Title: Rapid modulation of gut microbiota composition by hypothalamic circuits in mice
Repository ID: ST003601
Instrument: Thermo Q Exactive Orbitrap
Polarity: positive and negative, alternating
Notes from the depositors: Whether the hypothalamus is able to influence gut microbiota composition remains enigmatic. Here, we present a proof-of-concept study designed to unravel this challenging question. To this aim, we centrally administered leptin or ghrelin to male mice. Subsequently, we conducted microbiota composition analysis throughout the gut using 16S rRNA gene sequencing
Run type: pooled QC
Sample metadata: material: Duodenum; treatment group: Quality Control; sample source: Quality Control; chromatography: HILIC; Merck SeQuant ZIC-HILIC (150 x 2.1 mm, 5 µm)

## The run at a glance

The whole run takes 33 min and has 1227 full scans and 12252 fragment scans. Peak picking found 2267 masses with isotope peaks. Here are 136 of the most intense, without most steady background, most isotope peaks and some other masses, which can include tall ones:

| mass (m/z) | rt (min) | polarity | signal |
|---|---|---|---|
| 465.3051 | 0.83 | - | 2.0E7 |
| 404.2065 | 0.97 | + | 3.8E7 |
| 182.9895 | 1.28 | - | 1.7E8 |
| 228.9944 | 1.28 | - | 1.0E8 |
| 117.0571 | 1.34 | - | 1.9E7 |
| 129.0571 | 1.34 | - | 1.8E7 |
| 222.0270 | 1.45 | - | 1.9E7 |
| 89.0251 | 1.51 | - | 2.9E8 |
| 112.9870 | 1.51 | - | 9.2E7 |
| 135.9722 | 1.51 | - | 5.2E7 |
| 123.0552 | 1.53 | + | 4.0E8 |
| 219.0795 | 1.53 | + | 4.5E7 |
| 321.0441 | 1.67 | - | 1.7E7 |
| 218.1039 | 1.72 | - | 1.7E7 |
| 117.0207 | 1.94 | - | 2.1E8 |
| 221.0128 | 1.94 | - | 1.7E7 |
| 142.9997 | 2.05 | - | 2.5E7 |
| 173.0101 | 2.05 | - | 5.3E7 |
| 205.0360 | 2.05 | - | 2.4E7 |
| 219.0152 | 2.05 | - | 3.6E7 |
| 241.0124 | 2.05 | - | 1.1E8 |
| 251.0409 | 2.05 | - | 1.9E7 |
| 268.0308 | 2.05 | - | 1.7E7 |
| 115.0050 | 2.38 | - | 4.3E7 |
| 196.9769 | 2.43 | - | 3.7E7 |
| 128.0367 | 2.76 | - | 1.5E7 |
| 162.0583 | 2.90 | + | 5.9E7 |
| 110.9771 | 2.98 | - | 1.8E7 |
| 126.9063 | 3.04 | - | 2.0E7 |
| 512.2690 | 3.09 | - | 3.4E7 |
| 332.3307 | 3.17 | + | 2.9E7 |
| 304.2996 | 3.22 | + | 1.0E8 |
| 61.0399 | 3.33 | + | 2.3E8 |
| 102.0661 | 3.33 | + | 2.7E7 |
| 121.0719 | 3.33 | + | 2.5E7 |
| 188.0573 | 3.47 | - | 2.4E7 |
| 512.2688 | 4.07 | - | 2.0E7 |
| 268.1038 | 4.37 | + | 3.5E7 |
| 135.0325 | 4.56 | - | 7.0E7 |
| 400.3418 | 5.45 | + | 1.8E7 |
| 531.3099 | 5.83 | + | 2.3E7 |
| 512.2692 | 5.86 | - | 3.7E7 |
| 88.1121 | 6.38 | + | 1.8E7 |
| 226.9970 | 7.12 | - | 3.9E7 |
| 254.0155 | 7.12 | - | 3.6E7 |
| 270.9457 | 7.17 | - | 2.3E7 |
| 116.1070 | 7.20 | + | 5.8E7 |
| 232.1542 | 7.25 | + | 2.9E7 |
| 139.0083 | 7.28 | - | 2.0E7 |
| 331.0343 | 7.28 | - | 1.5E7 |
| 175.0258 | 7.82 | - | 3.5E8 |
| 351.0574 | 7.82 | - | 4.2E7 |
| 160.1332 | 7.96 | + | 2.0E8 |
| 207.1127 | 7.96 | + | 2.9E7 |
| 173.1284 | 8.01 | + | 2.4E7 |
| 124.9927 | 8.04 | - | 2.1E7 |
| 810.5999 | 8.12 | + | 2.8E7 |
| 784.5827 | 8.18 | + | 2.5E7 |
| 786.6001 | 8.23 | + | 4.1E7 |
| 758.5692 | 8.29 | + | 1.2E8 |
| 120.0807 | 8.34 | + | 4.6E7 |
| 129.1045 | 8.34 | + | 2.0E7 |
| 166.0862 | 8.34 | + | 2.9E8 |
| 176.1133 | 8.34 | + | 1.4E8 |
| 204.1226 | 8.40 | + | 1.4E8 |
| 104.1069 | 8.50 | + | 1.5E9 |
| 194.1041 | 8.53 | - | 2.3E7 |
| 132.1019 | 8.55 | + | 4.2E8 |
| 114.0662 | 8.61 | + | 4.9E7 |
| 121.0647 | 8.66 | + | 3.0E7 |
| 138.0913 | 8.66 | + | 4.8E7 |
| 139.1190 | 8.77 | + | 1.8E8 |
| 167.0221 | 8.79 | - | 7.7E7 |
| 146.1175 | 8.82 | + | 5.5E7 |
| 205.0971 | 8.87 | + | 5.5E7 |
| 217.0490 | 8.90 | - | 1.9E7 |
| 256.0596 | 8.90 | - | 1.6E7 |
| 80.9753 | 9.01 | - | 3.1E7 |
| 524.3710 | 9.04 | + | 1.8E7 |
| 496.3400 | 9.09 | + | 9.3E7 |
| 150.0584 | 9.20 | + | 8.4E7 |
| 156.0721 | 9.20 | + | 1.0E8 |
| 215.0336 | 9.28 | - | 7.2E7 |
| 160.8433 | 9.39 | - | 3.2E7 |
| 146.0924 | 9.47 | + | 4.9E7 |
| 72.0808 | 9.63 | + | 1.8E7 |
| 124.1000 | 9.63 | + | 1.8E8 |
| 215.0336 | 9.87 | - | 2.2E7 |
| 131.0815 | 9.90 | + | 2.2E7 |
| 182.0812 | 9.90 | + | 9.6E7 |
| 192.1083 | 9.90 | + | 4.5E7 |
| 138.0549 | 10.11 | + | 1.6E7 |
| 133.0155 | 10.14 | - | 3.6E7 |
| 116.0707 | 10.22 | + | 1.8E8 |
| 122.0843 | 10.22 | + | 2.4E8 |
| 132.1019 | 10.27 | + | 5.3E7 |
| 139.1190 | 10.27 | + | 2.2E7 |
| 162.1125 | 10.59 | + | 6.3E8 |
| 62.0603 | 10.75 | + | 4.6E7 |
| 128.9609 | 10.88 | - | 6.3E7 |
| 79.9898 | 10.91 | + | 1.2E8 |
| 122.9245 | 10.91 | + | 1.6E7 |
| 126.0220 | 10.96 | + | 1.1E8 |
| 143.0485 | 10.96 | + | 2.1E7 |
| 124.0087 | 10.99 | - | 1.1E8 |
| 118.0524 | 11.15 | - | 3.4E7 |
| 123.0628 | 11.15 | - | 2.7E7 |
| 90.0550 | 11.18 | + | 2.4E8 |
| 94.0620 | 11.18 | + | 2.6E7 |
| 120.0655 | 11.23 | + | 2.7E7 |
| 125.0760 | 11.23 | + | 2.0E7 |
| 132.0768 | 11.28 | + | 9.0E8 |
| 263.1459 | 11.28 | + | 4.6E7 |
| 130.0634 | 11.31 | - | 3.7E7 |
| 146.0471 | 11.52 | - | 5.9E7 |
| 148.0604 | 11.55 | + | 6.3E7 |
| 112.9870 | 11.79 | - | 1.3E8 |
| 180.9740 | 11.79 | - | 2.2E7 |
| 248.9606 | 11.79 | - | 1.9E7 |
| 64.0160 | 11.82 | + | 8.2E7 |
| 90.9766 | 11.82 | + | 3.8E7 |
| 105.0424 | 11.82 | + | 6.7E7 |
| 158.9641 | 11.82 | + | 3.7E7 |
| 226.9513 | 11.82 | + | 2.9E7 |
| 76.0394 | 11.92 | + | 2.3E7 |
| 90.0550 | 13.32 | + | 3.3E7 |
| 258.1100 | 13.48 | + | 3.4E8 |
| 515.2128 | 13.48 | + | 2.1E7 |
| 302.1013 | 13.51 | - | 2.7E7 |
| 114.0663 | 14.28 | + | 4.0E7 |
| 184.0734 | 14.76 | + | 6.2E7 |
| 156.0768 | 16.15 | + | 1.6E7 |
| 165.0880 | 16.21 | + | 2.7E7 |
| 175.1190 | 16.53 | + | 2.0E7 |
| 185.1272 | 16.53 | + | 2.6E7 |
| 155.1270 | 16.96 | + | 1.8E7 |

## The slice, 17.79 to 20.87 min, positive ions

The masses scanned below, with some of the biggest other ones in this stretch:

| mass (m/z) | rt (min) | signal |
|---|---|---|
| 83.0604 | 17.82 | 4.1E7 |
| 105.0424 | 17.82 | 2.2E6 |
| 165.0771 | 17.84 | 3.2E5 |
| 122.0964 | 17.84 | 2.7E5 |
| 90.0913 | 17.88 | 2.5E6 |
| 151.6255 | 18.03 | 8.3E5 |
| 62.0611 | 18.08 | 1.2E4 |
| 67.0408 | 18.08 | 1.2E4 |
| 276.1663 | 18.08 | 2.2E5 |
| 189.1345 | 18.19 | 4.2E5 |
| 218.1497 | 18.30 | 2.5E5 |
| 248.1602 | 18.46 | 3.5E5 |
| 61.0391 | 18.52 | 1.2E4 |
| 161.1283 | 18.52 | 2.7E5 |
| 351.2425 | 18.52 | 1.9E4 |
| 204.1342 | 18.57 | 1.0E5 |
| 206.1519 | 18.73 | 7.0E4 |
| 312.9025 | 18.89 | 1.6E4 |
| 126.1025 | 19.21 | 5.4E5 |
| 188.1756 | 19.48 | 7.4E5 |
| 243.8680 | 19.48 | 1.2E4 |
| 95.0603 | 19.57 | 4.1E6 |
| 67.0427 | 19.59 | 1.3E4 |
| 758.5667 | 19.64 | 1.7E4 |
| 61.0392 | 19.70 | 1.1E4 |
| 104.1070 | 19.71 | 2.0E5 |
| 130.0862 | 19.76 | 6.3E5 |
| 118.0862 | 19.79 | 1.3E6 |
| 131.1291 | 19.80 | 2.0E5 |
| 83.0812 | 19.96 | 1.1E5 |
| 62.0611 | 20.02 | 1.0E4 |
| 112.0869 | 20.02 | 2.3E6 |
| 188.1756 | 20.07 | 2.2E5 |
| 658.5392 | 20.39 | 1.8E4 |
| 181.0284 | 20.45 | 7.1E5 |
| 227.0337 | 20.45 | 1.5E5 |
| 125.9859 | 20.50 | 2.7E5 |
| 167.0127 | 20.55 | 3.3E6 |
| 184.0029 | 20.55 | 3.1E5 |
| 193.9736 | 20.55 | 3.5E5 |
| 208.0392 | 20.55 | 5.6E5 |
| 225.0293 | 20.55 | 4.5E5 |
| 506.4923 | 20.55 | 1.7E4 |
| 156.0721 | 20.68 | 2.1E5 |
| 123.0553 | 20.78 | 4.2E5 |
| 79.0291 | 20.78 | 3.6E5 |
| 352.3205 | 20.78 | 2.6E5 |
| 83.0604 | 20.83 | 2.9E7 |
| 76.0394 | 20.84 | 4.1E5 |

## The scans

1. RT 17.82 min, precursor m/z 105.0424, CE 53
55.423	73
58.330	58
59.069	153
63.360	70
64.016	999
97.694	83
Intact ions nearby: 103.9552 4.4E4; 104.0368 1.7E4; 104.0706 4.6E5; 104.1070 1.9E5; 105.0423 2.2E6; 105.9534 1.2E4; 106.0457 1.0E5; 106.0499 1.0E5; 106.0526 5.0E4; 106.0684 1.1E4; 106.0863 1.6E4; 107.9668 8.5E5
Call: Best ion formula, uncertain: C4H6N2Na+.
Peaks: 64.016 C2H3NNa+ (loss of C2H3N)

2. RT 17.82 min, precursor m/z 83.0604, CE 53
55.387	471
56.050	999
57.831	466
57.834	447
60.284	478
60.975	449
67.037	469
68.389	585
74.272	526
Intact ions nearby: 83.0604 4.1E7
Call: Composition C4H7N2+; not identified further. May be an in-source fragment. Some main peaks are unassigned, so the spectrum may be mixed.

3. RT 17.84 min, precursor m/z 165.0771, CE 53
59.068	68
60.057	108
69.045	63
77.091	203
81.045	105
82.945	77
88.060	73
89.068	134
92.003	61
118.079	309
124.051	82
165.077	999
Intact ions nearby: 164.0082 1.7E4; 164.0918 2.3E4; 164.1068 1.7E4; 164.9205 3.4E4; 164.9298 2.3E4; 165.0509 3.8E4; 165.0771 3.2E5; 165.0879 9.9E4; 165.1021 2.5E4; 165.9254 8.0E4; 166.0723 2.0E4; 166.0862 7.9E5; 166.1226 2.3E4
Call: Composition C7H9N4O+; not identified further. A better scan would help confirm this.

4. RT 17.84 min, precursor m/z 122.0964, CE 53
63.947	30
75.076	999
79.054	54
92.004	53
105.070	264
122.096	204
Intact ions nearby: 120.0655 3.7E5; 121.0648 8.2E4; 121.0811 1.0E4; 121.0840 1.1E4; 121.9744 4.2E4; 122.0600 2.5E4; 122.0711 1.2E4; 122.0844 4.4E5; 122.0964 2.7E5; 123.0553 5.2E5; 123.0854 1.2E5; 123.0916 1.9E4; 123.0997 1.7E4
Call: Composition C8H12N+; not identified further. Some main peaks are unassigned, so the spectrum may be mixed. The spectrum may be mixed.

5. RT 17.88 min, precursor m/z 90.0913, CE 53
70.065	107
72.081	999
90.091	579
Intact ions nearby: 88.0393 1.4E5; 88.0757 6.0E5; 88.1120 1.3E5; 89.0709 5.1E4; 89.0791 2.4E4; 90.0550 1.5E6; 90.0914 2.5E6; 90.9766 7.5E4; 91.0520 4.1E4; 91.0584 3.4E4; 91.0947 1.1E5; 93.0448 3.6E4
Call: [M+H]+ of C4H11NO, probably Dimethylethanolamine, CN(C)CCO.
Ranked candidates for C4H11NO [M+H]+: Dimethylethanolamine, CN(C)CCO: 77%; not listed: 23%
Peaks: 90.091 precursor; 72.081 C4H10N+ (loss of H2O)

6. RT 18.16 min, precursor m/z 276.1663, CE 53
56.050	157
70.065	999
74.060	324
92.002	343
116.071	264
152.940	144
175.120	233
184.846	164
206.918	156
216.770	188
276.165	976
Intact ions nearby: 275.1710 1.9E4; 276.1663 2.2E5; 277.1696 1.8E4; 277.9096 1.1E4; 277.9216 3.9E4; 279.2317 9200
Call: Ion C10H22N5O4+, likely [M+H]+ of C10H21N5O4; structure open.
Ranked candidates for C10H21N5O4 [M+H]+: CC(O)C(N)C(=O)NC(CCCN=C(N)N)C(=O)O: 43%; CC(O)C(N)C(=O)OC(=O)C(N)CCCN=C(N)N: 4%; not listed: 53%
Peaks: 276.165 precursor; 175.120 C6H15N4O2+; 116.071 C5H10NO2+; 74.060 C3H8NO+; 70.065 C4H8N+; 56.050 C3H6N+

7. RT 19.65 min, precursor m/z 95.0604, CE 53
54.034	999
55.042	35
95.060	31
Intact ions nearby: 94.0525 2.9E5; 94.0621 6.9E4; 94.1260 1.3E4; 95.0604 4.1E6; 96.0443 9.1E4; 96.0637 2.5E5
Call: Composition C5H7N2+; not identified further.
Peaks: 95.060 precursor; 54.034 C3H4N+ (loss of C2H3N)

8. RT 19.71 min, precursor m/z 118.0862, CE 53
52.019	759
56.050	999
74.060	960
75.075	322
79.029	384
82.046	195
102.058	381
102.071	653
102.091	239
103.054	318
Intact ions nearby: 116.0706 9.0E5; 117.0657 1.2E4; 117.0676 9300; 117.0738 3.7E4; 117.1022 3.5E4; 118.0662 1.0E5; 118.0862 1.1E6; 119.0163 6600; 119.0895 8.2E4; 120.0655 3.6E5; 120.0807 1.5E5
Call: Composition C5H12NO2+; not identified further.
Peaks: 74.060 C3H8NO+ (loss of C2H4O); 56.050 C3H6N+ (loss of C2H6O2); 52.019 C3H2N+

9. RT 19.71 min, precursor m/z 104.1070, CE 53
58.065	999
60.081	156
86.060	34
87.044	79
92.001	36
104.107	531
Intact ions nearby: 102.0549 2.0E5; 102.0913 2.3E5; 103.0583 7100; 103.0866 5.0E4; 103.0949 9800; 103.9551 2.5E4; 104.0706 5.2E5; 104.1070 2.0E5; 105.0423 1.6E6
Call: Composition C5H14NO+; not identified further.
Peaks: 104.107 precursor; 60.081 C3H10N+ (loss of C2H4O); 58.065 C3H8N+ (loss of C2H6O)

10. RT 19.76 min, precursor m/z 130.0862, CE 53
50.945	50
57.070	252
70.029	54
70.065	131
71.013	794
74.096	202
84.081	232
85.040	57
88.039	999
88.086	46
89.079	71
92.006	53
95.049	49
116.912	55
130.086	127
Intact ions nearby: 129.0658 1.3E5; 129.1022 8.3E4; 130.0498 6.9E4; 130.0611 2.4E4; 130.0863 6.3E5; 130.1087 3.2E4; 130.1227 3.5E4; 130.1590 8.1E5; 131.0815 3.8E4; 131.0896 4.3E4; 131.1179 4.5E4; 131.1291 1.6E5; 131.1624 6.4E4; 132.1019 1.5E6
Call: Ion C6H12NO2+, likely [M+H]+ of C6H11NO2; structure open.
Ranked candidates for C6H11NO2 [M+H]+: CC(C)NC(=O)C=CO (in silico): 9%; 3-propoxyprop-2-enamide, CCCOC=CC(N)=O: 3%; 3-hydroxy-N-propylprop-2-enamide, CCCNC(=O)C=CO: 3%; not listed: 85%
Peaks: 130.086 precursor; 95.049 C6H7O+ (loss of H2O + NH3); 88.039 C3H6NO2+ (loss of C3H6); 84.081 C5H10N+ (loss of CH2O2); 74.096 C4H12N+ (loss of C2O2); 71.013 C3H3O2+ (loss of C3H9N); 70.065 C4H8N+ (loss of C2H4O2); 70.029 C3H4NO+ (loss of C3H8O); 57.070 C4H9+ (loss of C2H3NO2)

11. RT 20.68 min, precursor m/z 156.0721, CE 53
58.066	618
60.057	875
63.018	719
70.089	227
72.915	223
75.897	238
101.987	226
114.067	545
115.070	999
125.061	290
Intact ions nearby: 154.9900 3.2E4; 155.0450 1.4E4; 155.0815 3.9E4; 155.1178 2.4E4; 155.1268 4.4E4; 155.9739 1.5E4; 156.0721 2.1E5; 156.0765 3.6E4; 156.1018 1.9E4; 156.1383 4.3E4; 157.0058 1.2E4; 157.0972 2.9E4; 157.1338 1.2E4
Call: No formula scored well. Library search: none.

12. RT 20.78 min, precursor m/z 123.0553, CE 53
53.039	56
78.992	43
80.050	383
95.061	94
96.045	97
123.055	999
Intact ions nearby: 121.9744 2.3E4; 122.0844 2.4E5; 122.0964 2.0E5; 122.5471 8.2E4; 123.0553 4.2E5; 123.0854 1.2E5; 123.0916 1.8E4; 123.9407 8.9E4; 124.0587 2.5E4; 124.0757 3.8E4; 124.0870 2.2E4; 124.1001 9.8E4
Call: [M+H]+ of C6H6N2O, probably Nicotinamide, NC(=O)c1cccnc1.
Ranked candidates for C6H6N2O [M+H]+: Nicotinamide, NC(=O)c1cccnc1: 88%; Isonicotinamide, NC(=O)c1ccncc1: 4%; not listed: 8%
Peaks: 123.055 precursor; 96.045 C5H6NO+ (loss of HCN); 95.061 C5H7N2+ (loss of CO); 80.050 C5H6N+ (loss of HNCO); 53.039 C4H5+ (loss of C2H2N2O)

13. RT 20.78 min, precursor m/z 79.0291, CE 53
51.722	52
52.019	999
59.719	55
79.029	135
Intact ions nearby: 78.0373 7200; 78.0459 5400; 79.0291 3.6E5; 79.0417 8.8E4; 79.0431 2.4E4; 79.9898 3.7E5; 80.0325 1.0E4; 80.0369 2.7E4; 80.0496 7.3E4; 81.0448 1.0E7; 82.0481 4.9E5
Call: Composition C4H3N2+; not identified further. A better scan would help confirm this.
Ranked candidates for C4H2N2 [M+H]+: fumaronitrile, N#CC=CC#N: 10%; 2,6-diazabicyclo[2.2.0]hexa-1(6),2,4-triene, c1nc2ncc1-2: 4%; not listed: 86%
Peaks: 79.029 precursor; 52.019 C3H2N+ (loss of HCN)

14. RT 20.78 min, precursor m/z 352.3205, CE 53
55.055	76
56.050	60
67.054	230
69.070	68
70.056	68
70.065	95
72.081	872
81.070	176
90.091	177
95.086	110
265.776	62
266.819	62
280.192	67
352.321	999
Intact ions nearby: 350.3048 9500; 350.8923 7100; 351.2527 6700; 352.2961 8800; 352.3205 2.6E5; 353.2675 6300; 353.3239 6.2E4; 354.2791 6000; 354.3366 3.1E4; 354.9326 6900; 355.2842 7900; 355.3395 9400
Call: Tentatively 2-(dimethylamino)ethyl (9Z,12Z)-octadeca-9,12-dienoate, CCCCCC=CCC=CCCCCCCCC(=O)OCCN(C)C or a related isomer (C22H41NO2, [M+H]+). Class: Fatty Acyls.
Peaks: 352.321 precursor; 95.086 C7H11+; 90.091 C4H12NO+; 81.070 C6H9+; 72.081 C4H10N+; 70.065 C4H8N+; 69.070 C5H9+; 67.054 C5H7+; 56.050 C3H6N+; 55.055 C4H7+

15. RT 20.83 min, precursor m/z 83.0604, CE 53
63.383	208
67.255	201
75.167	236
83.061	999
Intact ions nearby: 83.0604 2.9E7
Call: Composition C4H7N2+; not identified further. A better scan would help confirm this.

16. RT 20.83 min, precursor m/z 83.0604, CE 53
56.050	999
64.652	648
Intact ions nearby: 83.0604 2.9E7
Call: Ion C4H7N2+, likely [M+H]+ of C4H6N2; structure open. A better scan would help confirm this.
Ranked candidates for C4H6N2 [M+H]+: Fomepizole, Cc1cn[nH]c1: 19%; 1-Methylimidazole, Cn1ccnc1: 6%; not listed: 75%
Peaks: 56.050 C3H6N+ (loss of HCN)

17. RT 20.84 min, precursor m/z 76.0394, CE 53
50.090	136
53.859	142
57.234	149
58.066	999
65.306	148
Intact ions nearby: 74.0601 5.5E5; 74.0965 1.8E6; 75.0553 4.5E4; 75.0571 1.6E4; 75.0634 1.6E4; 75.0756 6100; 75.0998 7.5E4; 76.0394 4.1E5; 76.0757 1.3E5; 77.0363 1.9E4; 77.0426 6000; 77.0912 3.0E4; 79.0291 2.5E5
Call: Composition C2H6NO2+; not identified further. A better scan would help confirm this. Some main peaks are unassigned, so the spectrum may be mixed.

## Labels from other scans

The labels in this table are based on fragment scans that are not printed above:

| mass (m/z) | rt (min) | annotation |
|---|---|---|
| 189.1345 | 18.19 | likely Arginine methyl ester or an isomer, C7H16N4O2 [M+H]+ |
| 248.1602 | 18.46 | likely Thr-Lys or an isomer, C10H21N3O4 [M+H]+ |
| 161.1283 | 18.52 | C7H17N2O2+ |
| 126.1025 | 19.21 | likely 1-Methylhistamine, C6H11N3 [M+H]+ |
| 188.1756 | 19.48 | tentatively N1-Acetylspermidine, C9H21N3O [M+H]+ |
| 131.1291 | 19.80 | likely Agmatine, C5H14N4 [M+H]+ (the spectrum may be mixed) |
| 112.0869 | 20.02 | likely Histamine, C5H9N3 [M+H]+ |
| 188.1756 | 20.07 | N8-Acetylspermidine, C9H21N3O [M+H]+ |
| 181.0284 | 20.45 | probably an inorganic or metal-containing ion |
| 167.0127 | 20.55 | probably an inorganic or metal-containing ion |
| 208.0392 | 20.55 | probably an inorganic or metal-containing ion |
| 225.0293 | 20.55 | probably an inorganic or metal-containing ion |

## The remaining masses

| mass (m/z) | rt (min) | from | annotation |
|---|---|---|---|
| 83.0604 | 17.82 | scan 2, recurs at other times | probably C4H7N2+ (the spectrum may be mixed) (perhaps background, or a peak's tail) |
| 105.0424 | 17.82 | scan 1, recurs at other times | tentatively C4H6N2Na+ (perhaps background, or a peak's tail) |
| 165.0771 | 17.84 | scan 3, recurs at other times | probably C7H9N4O+ (perhaps background, or a peak's tail) |
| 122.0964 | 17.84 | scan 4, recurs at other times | probably C8H12N+ (the spectrum may be mixed) (perhaps background, or a peak's tail) |
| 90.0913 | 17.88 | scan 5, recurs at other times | likely Dimethylethanolamine, C4H11NO [M+H]+ (perhaps background, or a peak's tail) |
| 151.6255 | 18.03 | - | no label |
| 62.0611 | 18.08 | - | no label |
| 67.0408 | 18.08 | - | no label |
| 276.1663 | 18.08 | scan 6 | probably C10H21N5O4 [M+H]+ |
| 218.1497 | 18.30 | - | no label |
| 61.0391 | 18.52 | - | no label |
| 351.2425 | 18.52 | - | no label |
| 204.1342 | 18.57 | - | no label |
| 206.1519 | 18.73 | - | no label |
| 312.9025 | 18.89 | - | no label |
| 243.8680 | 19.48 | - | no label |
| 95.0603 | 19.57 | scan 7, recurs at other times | C5H7N2+ (perhaps background, or a peak's tail) |
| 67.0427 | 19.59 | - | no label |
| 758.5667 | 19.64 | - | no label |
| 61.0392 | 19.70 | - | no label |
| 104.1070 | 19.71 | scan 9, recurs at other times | C5H14NO+ (perhaps background, or a peak's tail) |
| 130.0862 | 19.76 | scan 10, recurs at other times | probably C6H11NO2 [M+H]+ (perhaps background, or a peak's tail) |
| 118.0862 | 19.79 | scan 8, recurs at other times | C5H12NO2+ (perhaps background, or a peak's tail) |
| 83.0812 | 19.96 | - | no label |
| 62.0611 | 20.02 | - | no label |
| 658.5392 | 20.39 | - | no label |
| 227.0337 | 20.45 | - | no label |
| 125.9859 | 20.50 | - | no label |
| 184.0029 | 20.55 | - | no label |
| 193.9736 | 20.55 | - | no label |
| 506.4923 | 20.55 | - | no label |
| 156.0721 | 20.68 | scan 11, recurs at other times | no label (perhaps background, or a peak's tail) |
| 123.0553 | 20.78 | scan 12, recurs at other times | likely Nicotinamide, C6H6N2O [M+H]+ (perhaps background, or a peak's tail) |
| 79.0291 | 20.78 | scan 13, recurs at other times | probably C4H3N2+ (perhaps background, or a peak's tail) |
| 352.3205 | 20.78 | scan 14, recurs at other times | tentatively 2-(dimethylamino)ethyl (9Z,12Z)-octadeca-9,12-dienoate or an isomer, C22H41NO2 [M+H]+ (perhaps background, or a peak's tail) |
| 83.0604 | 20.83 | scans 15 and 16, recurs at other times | probably C4H6N2 [M+H]+ (perhaps background, or a peak's tail) |
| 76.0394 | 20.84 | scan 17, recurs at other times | probably C2H6NO2+ (the spectrum may be mixed) (perhaps background, or a peak's tail) |